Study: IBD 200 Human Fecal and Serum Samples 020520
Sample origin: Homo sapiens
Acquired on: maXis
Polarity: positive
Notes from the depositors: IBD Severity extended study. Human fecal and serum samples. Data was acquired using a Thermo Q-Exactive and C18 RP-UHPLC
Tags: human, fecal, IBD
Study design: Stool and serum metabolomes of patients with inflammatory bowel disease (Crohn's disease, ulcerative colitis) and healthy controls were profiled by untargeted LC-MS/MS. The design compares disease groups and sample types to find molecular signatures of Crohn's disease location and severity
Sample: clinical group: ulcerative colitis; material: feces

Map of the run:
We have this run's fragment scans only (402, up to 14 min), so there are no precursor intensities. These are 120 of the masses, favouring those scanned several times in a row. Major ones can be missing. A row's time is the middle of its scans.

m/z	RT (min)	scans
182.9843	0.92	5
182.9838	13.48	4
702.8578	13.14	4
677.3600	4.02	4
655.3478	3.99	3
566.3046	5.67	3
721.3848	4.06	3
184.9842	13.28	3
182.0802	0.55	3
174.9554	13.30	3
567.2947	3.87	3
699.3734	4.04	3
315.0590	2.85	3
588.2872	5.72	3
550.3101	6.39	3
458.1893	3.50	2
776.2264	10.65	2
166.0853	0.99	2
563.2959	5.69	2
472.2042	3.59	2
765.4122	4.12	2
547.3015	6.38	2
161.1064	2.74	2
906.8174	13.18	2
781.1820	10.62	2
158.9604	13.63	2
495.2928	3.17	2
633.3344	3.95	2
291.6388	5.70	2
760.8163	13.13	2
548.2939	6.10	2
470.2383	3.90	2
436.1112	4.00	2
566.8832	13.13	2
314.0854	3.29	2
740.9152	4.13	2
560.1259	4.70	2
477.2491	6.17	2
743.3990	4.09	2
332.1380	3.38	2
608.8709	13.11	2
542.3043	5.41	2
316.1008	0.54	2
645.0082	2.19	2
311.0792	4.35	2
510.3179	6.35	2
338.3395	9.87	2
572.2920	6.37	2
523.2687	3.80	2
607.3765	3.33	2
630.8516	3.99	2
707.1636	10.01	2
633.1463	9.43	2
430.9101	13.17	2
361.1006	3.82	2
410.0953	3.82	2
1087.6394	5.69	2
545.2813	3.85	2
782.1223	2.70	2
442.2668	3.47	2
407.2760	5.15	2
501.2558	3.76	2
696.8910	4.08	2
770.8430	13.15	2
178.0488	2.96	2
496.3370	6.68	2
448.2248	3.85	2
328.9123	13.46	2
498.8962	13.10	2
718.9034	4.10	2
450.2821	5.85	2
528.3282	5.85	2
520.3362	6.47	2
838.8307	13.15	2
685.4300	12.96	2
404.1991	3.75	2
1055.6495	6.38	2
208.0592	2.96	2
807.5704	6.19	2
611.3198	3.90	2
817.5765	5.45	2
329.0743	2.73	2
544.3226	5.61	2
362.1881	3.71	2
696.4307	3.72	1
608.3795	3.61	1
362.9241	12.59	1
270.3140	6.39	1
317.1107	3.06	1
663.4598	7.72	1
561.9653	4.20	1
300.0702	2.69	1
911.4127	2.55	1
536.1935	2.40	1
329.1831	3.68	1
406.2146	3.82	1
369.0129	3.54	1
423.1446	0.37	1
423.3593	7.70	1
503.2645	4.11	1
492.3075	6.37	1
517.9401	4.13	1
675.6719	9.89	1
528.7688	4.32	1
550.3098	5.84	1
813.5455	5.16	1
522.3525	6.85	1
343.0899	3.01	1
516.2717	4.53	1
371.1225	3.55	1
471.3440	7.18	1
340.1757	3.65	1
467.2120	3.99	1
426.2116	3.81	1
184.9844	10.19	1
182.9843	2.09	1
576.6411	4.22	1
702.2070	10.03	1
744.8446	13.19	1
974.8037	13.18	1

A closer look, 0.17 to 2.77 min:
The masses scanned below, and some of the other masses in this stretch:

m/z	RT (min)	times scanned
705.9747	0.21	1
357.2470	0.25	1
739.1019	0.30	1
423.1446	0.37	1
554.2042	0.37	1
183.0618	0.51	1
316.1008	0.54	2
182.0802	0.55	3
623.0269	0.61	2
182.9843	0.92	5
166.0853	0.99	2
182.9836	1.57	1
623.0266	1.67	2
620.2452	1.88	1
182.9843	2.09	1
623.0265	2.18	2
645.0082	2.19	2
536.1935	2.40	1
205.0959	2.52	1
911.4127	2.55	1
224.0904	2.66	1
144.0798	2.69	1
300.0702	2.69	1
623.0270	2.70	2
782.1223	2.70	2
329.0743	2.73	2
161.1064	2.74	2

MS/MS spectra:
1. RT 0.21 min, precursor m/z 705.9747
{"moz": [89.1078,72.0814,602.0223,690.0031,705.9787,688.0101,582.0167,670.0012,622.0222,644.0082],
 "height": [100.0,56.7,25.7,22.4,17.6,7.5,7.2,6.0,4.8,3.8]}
Fragments with one fitting formula: 89.1078 C4H13N2+, 72.0814 C4H10N+.

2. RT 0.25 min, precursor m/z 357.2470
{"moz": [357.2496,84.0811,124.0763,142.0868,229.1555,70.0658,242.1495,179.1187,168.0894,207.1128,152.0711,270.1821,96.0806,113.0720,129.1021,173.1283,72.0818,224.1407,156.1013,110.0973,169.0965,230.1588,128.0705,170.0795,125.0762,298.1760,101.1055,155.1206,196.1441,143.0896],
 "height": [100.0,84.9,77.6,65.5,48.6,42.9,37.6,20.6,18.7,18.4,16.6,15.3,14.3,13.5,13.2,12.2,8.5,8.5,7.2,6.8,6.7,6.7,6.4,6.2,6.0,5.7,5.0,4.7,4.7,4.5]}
Ranked ion formulas (unconfirmed): C17H33N4O4+, score 0.24. Fragments with one fitting formula: 142.0868 C7H12NO2+, 124.0763 C7H10NO+, 113.0720 C5H9N2O+, 110.0973 C7H12N+, 96.0806 C6H10N+, 84.0811 C5H10N+, 72.0818 C4H10N+, 70.0658 C4H8N+. Possible markers: 84.0811 (lysine or pipecolate immonium), 70.0658 (proline immonium).

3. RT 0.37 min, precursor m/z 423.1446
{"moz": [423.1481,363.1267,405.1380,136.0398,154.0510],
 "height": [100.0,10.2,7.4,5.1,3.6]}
C15H28NaO12+; most likely C15H28O12 as [M+Na]+. No structure assigned. Estimated probability 0.86.
Peak formulas, by exact mass:
- m/z 363.1267 C13H24NaO10+ loss of C2H4O2
- m/z 405.1380 C15H26NaO11+ loss of H2O
- m/z 423.1481 C15H28NaO12+ (precursor)

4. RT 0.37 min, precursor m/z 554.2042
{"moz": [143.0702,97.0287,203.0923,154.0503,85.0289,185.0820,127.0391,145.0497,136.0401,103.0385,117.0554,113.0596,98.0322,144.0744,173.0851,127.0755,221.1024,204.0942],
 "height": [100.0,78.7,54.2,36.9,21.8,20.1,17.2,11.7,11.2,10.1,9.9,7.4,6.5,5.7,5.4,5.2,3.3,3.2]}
Fragments with one fitting formula: 117.0554 C5H9O3+, 97.0287 C5H5O2+, 85.0289 C4H5O2+.

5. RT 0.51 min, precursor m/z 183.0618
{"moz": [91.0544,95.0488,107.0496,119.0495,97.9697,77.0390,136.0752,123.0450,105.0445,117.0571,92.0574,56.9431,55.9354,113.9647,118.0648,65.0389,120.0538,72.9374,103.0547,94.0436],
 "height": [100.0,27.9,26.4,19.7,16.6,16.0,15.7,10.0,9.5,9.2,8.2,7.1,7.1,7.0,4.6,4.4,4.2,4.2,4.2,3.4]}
Best ion formula, uncertain: C7H12NaO4+. The call may need more than this one scan. Estimated probability 0.70.
Peak formulas, by exact mass:
- m/z 65.0389 C5H5+
- m/z 77.0390 C6H5+
- m/z 91.0544 C7H7+
- m/z 95.0488 C6H7O+
- m/z 107.0496 C7H7O+
- m/z 123.0450 C7H7O2+

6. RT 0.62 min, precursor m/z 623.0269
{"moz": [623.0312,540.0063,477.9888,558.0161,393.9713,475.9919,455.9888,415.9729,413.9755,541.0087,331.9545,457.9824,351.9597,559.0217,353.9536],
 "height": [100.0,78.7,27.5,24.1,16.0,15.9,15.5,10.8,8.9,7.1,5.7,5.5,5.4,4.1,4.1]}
Reads as inorganic or metal-containing ion. Estimated probability 0.80.

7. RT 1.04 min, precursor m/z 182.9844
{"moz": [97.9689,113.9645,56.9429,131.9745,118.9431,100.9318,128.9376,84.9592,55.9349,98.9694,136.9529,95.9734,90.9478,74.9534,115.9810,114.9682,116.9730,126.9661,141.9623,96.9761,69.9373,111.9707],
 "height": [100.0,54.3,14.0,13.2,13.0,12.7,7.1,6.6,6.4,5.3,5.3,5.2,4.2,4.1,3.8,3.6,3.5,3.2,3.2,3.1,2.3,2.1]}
Reads as inorganic or metal-containing ion. Estimated probability 0.80.

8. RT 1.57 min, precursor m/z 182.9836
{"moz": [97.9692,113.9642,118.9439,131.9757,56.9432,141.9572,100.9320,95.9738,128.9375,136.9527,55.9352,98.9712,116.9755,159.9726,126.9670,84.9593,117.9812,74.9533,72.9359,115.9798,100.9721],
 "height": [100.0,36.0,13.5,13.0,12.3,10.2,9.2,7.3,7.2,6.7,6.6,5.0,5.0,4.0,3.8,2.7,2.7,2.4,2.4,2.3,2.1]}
Reads as inorganic or metal-containing ion. Estimated probability 0.80.

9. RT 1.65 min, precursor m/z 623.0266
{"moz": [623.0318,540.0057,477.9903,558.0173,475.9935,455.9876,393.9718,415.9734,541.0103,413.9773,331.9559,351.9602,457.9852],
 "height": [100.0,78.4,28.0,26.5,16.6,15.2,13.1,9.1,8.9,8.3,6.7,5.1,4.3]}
Reads as inorganic or metal-containing ion. A better scan would help confirm this. Estimated probability 0.78.

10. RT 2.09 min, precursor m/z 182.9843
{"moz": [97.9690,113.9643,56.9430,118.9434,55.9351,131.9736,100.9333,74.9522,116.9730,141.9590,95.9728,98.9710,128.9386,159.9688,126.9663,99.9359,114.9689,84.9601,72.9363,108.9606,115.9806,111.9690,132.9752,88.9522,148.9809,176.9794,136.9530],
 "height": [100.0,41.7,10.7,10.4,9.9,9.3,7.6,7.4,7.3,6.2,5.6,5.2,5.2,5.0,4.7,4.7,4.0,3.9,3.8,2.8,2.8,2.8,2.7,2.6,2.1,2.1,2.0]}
Reads as inorganic or metal-containing ion. Estimated probability 0.80.

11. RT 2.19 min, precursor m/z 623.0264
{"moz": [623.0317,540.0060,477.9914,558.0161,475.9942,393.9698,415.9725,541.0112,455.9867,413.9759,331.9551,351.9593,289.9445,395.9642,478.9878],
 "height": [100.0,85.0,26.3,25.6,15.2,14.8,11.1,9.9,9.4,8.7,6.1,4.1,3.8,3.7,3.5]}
Reads as inorganic or metal-containing ion. Estimated probability 0.80.

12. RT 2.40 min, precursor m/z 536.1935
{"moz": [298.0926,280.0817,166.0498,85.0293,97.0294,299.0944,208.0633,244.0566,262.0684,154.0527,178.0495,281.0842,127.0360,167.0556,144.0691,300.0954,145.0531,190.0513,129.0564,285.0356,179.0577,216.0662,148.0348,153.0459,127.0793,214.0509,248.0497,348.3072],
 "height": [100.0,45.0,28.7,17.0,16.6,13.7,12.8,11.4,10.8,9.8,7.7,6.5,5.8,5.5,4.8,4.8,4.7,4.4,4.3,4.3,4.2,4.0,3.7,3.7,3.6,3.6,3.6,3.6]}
Fragments with one fitting formula: 97.0294 C5H5O2+, 85.0293 C4H5O2+.

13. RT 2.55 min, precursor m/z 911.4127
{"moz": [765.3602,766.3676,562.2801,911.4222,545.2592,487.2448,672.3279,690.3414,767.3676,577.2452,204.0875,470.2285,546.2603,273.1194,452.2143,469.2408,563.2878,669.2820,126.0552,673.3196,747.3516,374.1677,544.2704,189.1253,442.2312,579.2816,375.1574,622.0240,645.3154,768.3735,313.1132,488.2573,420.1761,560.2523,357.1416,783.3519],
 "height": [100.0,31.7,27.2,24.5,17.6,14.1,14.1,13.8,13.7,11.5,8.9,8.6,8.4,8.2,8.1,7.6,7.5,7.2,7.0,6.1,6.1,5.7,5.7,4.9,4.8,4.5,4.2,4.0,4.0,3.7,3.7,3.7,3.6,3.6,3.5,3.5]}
Best ion formula, uncertain: C48H59N6O12+. Estimated probability 0.54.
Peak formulas, by exact mass:
- m/z 126.0552 C6H8NO2+
- m/z 204.0875 C8H14NO5+
- m/z 690.3414 C38H48N3O9+
- m/z 766.3676 C39H52N5O11+ loss of C9H7NO
- m/z 911.4222 C48H59N6O12+ (precursor)

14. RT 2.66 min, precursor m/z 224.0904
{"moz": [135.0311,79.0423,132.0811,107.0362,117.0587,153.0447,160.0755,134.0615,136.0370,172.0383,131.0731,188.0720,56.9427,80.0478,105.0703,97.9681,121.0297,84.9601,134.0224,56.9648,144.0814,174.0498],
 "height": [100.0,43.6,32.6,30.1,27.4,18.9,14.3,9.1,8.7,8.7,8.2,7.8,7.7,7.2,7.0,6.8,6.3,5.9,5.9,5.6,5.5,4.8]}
Best ion formula, uncertain: C11H14NO4+. The call may need more than this one scan. Estimated probability 0.84.
Peak formulas, by exact mass:
- m/z 79.0423 C5H5N+•
- m/z 105.0703 C8H9+ loss of C3H5NO4
- m/z 107.0362 C6H5NO+•
- m/z 117.0587 C8H7N+•
- m/z 121.0297 C7H5O2+ loss of C4H9NO2
- m/z 132.0811 C9H10N+ loss of C2H4O4
- m/z 134.0615 C8H8NO+ loss of C3H6O3
- m/z 135.0311 C7H5NO2+•
- m/z 144.0814 C10H10N+ loss of CH4O4
- m/z 160.0755 C10H10NO+ loss of CH2O2 + H2O
- m/z 188.0720 C11H10NO2+ loss of 2 H2O

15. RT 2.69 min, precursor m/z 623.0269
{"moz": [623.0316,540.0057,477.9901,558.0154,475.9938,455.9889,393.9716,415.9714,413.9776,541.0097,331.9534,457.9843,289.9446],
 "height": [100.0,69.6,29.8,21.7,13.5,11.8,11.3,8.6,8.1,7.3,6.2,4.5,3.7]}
Reads as inorganic or metal-containing ion. A better scan would help confirm this. Estimated probability 0.78.

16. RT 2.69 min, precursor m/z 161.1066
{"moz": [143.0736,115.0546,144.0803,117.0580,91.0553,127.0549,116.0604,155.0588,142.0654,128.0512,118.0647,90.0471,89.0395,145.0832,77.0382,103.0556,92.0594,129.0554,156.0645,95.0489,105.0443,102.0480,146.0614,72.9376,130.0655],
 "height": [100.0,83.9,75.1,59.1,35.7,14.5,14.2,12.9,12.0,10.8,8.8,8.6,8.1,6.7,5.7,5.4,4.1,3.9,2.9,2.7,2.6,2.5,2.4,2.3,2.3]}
Likely Tryptamine, NCCc1c[nH]c2ccccc12 (C10H12N2, [M+H]+). Estimated probability 0.79. Class: Indoles and derivatives.
Peak formulas, by exact mass:
- m/z 77.0382 C6H5+ phenyl
- m/z 89.0395 C7H5+ loss of C3H8N2
- m/z 91.0553 C7H7+ loss of C3H6N2
- m/z 103.0556 C8H7+ loss of C2H6N2
- m/z 115.0546 C9H7+ loss of CH6N2
- m/z 117.0580 C8H7N+•
- m/z 118.0647 C8H8N+ loss of C2H5N
- m/z 143.0736 C10H9N+•
Ranked candidates for C10H12N2 [M+H]+:
- Tryptamine, NCCc1c[nH]c2ccccc12: 0.79
- none of these: 0.21

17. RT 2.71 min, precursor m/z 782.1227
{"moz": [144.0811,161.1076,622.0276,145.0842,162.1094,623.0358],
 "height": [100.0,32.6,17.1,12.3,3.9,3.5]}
Fragments with one fitting formula: 161.1076 C10H13N2+, 144.0811 C10H10N+.

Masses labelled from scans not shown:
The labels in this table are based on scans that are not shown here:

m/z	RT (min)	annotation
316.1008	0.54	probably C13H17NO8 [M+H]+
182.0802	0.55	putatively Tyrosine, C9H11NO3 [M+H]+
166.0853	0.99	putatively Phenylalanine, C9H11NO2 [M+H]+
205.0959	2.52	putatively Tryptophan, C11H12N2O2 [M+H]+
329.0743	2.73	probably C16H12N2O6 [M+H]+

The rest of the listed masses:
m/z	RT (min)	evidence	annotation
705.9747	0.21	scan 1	unknown
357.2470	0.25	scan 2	unknown
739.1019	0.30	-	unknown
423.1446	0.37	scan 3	probably C15H28O12 [M+Na]+
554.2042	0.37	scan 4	unknown
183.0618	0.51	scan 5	tentatively C7H12NaO4+
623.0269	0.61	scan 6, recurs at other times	probably an inorganic or metal-containing ion (perhaps background, or a peak's tail)
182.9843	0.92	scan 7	probably an inorganic or metal-containing ion
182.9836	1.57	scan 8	probably an inorganic or metal-containing ion
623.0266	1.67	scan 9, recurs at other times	probably an inorganic or metal-containing ion (perhaps background, or a peak's tail)
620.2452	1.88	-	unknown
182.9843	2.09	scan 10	probably an inorganic or metal-containing ion
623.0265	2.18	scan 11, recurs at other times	probably an inorganic or metal-containing ion (perhaps background, or a peak's tail)
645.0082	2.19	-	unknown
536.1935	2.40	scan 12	unknown
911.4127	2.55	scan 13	tentatively C48H59N6O12+
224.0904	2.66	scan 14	tentatively C11H14NO4+
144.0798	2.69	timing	probably [M+H-NH3]+ of the molecule that gives 161.1064 (likely Tryptamine)
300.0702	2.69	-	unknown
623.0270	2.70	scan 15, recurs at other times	probably an inorganic or metal-containing ion (perhaps background, or a peak's tail)
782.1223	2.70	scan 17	unknown
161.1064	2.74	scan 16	likely Tryptamine, C10H12N2 [M+H]+

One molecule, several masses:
- At 2.74 min, 2 masses probably come from one molecule, likely Tryptamine (C10H12N2): 161.1064 [M+H]+ and 144.0798 [M+H-NH3]+.